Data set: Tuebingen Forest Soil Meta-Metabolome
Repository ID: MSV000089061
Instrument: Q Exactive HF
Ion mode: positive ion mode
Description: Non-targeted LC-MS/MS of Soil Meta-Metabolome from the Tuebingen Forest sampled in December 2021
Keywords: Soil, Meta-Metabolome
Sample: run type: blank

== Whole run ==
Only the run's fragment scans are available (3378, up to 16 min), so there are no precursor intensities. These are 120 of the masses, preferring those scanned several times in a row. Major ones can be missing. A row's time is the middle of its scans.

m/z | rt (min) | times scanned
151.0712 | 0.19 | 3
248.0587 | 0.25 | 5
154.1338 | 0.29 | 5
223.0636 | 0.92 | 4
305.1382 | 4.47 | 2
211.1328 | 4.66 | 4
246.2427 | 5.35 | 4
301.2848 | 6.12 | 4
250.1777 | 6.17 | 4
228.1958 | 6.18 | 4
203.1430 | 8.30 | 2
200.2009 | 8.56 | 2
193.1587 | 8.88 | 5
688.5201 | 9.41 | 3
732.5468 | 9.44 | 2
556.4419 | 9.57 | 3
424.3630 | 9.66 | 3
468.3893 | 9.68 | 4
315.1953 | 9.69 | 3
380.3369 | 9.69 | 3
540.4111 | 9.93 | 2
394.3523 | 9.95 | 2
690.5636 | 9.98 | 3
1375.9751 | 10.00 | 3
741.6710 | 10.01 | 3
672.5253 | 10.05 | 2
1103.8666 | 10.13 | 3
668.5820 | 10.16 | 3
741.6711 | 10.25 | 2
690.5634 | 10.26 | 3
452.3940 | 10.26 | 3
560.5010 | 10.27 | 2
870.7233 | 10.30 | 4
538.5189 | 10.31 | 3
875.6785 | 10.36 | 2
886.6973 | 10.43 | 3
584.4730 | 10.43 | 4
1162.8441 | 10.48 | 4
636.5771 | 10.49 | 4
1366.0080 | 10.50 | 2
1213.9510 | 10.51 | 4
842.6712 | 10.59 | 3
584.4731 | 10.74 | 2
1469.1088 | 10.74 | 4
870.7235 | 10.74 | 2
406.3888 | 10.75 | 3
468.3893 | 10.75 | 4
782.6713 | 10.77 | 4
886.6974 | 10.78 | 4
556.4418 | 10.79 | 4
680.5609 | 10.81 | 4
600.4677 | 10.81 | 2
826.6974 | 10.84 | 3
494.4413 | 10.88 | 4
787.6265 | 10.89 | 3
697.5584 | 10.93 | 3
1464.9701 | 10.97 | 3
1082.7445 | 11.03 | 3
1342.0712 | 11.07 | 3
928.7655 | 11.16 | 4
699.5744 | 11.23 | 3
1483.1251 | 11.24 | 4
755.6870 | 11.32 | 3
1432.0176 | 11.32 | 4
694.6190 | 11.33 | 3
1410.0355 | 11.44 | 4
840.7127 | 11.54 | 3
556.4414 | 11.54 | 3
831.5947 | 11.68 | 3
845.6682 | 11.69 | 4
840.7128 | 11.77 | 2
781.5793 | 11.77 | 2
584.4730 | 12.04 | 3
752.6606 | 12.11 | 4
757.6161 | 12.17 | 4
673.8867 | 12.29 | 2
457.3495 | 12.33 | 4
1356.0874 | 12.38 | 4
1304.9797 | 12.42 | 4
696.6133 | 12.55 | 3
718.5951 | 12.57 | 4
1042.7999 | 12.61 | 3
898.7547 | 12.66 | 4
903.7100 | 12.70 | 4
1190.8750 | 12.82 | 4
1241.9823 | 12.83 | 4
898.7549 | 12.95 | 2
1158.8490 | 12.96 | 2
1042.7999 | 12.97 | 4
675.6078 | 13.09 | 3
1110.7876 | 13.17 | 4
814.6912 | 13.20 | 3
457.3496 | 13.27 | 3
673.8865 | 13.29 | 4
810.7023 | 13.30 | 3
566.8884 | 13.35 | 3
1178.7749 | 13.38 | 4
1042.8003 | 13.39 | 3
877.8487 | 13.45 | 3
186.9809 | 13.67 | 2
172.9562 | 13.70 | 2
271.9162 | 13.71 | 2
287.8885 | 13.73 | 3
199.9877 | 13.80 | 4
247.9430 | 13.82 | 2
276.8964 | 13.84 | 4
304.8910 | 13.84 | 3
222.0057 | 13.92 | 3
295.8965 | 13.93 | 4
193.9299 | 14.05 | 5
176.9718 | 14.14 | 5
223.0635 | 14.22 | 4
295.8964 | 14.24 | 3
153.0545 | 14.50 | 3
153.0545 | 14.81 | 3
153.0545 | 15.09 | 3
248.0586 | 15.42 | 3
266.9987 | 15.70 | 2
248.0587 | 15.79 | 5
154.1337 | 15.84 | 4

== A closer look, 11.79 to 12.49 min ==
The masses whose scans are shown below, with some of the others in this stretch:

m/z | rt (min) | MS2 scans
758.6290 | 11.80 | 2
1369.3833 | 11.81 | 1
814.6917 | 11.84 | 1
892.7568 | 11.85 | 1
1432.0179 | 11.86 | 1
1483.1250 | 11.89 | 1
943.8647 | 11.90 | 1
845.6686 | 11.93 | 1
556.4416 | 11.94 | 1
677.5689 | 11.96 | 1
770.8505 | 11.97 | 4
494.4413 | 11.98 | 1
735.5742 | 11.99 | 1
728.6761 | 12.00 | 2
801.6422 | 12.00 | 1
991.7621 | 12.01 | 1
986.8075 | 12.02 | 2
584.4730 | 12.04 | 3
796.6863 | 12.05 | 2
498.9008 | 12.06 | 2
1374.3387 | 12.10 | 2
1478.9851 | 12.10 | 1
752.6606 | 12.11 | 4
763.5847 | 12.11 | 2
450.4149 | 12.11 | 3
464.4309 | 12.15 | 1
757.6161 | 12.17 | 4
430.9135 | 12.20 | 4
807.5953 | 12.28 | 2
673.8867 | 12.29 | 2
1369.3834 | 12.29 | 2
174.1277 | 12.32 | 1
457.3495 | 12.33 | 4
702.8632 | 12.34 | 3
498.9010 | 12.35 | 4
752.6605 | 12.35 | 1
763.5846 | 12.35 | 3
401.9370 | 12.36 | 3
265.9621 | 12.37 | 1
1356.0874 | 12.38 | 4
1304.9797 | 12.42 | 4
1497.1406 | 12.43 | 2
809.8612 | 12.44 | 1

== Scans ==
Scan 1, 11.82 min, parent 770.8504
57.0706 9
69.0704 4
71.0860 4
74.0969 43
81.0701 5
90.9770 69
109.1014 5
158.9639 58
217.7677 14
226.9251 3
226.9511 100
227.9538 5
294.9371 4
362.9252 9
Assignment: By mass alone: 109.1014 C8H13+, 74.0969 C4H12N+.

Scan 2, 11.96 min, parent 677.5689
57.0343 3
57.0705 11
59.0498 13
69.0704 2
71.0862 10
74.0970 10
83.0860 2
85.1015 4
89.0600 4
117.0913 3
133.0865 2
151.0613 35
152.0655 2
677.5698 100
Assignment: By mass alone: 133.0865 C6H13O3+, 117.0913 C6H13O2+, 89.0600 C4H9O2+, 85.1015 C6H13+, 83.0860 C6H11+, 74.0970 C4H12N+, 71.0862 C5H11+, 69.0704 C5H9+, 59.0498 C3H7O+.

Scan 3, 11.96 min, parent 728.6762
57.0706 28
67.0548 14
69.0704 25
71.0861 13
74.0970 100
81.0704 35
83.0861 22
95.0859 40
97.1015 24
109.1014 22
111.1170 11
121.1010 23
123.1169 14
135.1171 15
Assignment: Tentative formulas, best first: C44H90NO6+ 0.90. If C44H90NO6+: fragments: 135.1171 C10H15+, 123.1169 C9H15+, 121.1010 C9H13+, 111.1170 C8H15+, 109.1014 C8H13+, 97.1015 C7H13+, 95.0859 C7H11+, 83.0861 C6H11+, 81.0704 C6H9+, 71.0861 C5H11+, 69.0704 C5H9+, 67.0548 C5H7+, 57.0706 C4H9+.

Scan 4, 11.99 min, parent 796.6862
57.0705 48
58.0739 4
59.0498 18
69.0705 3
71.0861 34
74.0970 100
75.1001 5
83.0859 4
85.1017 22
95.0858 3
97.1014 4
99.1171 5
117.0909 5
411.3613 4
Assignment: By mass alone: 117.0909 C6H13O2+, 85.1017 C6H13+, 74.0970 C4H12N+, 71.0861 C5H11+, 59.0498 C3H7O+.

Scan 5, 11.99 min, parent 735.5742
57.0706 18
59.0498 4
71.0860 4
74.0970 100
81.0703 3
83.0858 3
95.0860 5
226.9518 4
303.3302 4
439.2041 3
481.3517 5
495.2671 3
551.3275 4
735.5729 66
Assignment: By mass alone: 95.0860 C7H11+, 74.0970 C4H12N+.

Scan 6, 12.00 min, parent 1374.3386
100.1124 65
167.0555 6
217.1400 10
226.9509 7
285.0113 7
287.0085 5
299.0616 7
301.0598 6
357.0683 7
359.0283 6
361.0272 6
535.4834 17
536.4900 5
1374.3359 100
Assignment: By mass alone: 100.1124 C6H14N+.

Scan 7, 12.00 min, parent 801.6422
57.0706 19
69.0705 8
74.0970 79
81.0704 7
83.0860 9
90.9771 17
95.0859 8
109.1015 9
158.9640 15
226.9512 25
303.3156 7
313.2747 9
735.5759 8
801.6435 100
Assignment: By mass alone: 109.1015 C8H13+, 95.0859 C7H11+, 83.0860 C6H11+, 81.0704 C6H9+, 74.0970 C4H12N+, 69.0705 C5H9+.

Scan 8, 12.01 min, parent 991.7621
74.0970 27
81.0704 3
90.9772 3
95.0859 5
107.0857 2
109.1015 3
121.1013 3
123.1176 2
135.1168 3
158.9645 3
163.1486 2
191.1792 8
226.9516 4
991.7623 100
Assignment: By mass alone: 163.1486 C12H19+, 135.1168 C10H15+, 123.1176 C9H15+, 121.1013 C9H13+, 109.1015 C8H13+, 107.0857 C8H11+, 95.0859 C7H11+, 81.0704 C6H9+, 74.0970 C4H12N+.

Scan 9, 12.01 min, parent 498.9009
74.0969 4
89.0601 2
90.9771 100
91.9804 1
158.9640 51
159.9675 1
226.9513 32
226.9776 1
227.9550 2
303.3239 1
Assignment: Reads as salt cluster ion. Confidence 0.96.

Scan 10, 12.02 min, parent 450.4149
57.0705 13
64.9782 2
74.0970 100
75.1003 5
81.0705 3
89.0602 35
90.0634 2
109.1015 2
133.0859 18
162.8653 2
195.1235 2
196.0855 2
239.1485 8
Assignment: Best ion formula, uncertain: C25H56NO5+. Confidence 0.66.
Peaks:
57.0705: C4H9+

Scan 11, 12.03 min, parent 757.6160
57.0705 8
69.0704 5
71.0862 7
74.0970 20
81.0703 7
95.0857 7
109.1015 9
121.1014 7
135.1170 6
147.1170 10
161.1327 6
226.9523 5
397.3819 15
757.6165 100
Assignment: Likely formula C42H86O9 ([M+Na]+, ion C42H86NaO9+). Another ion of the same compound would help confirm this. Confidence 0.77.
Peaks:
57.0705: C4H9+
69.0704: C5H9+
71.0862: C5H11+
81.0703: C6H9+
95.0857: C7H11+
109.1015: C8H13+
121.1014: C9H13+
135.1170: C10H15+
147.1170: C11H15+
161.1327: C12H17+
757.6165: C42H86NaO9+ (precursor)

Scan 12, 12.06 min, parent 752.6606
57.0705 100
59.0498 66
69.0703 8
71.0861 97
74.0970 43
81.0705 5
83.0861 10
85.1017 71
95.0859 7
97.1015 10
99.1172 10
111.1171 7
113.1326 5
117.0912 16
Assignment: Comes out with scan 11, and the two masses fit one molecule, C42H86O9, as [M+Na]+ there and [M+NH4]+ here. That would make the ion C42H90NO9+.
Peaks:
57.0705: C4H9+
59.0498: C3H7O+
69.0703: C5H9+
71.0861: C5H11+
81.0705: C6H9+
83.0861: C6H11+
85.1017: C6H13+
95.0859: C7H11+
97.1015: C7H13+
99.1172: C7H15+
111.1171: C8H15+
113.1326: C8H17+
117.0912: C6H13O2+

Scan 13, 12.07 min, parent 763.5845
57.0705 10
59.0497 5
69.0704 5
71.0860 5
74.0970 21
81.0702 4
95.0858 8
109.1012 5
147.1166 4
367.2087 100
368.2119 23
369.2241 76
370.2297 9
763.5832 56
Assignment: Likely formula C47H80O6 ([M+Na]+, ion C47H80NaO6+).

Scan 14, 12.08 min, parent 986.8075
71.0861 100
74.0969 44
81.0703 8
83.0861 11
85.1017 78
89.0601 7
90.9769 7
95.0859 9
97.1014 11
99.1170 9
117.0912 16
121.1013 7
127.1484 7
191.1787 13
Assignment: By mass alone: 127.1484 C9H19+, 121.1013 C9H13+, 117.0912 C6H13O2+, 99.1170 C7H15+, 97.1014 C7H13+, 95.0859 C7H11+, 89.0601 C4H9O2+, 85.1017 C6H13+, 83.0861 C6H11+, 81.0703 C6H9+, 74.0969 C4H12N+, 71.0861 C5H11+.

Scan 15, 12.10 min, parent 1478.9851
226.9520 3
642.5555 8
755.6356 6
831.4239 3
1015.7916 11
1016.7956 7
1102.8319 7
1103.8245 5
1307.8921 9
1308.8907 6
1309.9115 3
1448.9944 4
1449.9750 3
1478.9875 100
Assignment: Not annotated.

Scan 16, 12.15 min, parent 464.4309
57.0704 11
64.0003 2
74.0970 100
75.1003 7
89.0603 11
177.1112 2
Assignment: By mass alone: 89.0603 C4H9O2+, 74.0970 C4H12N+, 57.0704 C4H9+.

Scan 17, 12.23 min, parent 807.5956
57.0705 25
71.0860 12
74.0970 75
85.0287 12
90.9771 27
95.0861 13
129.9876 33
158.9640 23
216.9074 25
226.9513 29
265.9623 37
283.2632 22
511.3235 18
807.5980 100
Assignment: By mass alone: 95.0861 C7H11+, 85.0287 C4H5O2+, 74.0970 C4H12N+, 71.0860 C5H11+.

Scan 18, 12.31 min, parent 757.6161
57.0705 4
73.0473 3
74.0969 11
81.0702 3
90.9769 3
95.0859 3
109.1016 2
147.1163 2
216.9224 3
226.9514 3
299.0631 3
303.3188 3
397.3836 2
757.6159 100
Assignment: Best ion formula, uncertain: C42H86NaO9+. Another ion of the same compound would help confirm this.

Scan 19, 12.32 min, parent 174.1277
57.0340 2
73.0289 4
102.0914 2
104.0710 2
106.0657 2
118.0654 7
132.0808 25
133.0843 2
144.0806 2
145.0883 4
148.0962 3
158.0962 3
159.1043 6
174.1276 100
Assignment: Likely 2,2,4-Trimethyl-1,2-dihydroquinoline, CC1=CC(C)(C)Nc2ccccc21 (C12H15N, [M+H]+). Confidence 0.74. Class: Quinolines and derivatives.
Peaks:
106.0657: C7H8N+
118.0654: C8H8N+
132.0808: C9H10N+
144.0806: C10H10N+
145.0883: C10H11N+•
158.0962: C11H12N+
159.1043: C11H13N+•
174.1276: C12H16N+ (precursor)
Ranked candidates for C12H15N [M+H]+:
2,2,4-Trimethyl-1,2-dihydroquinoline, CC1=CC(C)(C)Nc2ccccc21 (74%)
none of these (26%)

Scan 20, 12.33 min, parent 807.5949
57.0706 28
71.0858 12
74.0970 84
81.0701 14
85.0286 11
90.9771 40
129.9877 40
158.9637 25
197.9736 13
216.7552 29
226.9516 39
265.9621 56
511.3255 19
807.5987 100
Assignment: By mass alone: 85.0286 C4H5O2+, 81.0701 C6H9+, 74.0970 C4H12N+, 71.0858 C5H11+.

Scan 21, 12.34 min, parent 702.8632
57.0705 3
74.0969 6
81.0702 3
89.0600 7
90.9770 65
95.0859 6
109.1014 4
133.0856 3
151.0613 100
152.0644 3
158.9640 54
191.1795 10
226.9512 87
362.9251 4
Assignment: By mass alone: 95.0859 C7H11+, 89.0600 C4H9O2+, 74.0969 C4H12N+.

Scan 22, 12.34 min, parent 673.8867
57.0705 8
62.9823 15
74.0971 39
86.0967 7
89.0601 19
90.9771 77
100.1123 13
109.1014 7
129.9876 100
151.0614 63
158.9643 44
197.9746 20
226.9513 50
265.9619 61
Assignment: Reads as inorganic or metal-containing ion. Confidence 0.80.

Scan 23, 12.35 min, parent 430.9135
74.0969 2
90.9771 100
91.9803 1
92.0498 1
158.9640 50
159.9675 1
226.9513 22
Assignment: Reads as salt cluster ion. Confidence 0.84.

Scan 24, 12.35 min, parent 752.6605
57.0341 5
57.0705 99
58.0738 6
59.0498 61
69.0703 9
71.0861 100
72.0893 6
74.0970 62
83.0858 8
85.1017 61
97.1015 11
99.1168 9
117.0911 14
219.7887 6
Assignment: Best ion formula, uncertain: C42H90NO9+. Confidence 0.83. Class: Organooxygen compounds.
Peaks:
57.0341: C3H5O+
57.0705: C4H9+
59.0498: C3H7O+
69.0703: C5H9+
71.0861: C5H11+
83.0858: C6H11+
85.1017: C6H13+
97.1015: C7H13+
99.1168: C7H15+
117.0911: C6H13O2+

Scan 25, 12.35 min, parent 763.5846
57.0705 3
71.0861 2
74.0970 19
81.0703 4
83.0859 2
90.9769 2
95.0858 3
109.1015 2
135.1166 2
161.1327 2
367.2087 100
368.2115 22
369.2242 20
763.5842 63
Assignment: Likely formula C47H80O6 ([M+Na]+, ion C47H80NaO6+).

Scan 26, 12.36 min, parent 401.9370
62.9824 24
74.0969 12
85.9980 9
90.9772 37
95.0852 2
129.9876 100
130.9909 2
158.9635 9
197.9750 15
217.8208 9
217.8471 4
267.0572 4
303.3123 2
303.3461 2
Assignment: Reads as inorganic or metal-containing ion. Confidence 0.80.

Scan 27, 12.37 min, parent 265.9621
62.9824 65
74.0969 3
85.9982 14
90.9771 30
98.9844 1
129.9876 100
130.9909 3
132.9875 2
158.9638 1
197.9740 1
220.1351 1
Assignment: Reads as inorganic or metal-containing ion. Confidence 0.80.

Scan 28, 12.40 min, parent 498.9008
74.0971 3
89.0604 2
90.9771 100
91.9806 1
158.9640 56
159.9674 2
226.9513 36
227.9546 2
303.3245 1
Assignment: Reads as salt cluster ion. Confidence 0.96.

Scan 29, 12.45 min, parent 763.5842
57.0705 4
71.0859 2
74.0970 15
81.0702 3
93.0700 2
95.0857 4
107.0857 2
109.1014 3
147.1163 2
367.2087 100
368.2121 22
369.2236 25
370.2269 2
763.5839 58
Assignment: Likely formula C47H80O6 ([M+Na]+, ion C47H80NaO6+).

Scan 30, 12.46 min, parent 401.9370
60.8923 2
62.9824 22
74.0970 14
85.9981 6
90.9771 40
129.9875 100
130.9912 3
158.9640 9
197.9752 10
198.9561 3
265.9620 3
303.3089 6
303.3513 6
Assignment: Reads as inorganic or metal-containing ion. Confidence 0.80.

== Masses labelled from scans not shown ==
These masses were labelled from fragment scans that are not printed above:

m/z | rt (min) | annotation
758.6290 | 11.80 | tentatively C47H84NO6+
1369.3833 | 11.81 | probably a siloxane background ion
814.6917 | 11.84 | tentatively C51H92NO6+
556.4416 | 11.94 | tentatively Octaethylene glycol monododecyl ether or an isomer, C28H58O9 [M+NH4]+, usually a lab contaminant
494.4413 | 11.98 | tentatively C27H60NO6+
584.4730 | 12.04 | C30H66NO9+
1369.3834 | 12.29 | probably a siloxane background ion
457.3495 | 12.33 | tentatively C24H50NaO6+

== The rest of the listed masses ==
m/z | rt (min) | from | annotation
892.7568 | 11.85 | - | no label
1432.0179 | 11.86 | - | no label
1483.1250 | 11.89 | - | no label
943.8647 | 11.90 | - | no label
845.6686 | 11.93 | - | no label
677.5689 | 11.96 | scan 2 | no label
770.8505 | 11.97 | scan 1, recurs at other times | no label (perhaps background, or a peak's tail)
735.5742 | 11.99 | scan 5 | no label
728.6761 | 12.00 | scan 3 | no label
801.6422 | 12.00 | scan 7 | no label
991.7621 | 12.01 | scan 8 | no label
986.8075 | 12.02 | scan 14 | no label
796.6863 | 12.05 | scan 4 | no label
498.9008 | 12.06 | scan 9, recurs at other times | probably a salt cluster ion (perhaps background, or a peak's tail)
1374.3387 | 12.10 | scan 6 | no label
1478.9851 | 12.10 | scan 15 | no label
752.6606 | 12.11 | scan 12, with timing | probably [M+NH4]+ of the molecule that gives 757.6161 (C42H86O9)
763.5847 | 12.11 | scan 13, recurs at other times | probably C47H80O6 [M+Na]+ (perhaps background, or a peak's tail)
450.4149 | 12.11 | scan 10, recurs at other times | tentatively C25H56NO5+ (perhaps background, or a peak's tail)
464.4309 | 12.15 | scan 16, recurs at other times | no label (perhaps background, or a peak's tail)
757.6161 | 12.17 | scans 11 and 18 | probably C42H86O9 [M+Na]+
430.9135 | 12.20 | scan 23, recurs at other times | probably a salt cluster ion (perhaps background, or a peak's tail)
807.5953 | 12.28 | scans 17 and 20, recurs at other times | no label (perhaps background, or a peak's tail)
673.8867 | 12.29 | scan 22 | probably an inorganic or metal-containing ion
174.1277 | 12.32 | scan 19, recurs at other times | likely 2,2,4-Trimethyl-1,2-dihydroquinoline, C12H15N [M+H]+, usually a lab contaminant (perhaps background, or a peak's tail)
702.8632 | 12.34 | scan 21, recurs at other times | no label (perhaps background, or a peak's tail)
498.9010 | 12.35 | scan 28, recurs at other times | probably a salt cluster ion (perhaps background, or a peak's tail)
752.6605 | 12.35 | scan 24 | tentatively C42H90NO9+
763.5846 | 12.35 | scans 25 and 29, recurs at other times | probably C47H80O6 [M+Na]+ (perhaps background, or a peak's tail)
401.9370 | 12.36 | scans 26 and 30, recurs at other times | probably an inorganic or metal-containing ion (perhaps background, or a peak's tail)
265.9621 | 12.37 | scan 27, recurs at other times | probably an inorganic or metal-containing ion (perhaps background, or a peak's tail)
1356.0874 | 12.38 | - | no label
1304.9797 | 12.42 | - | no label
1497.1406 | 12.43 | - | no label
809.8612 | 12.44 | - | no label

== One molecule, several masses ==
- At 12.17 min, 2 masses probably come from one molecule, C42H86O9: 757.6161 [M+Na]+ and 752.6606 [M+NH4]+.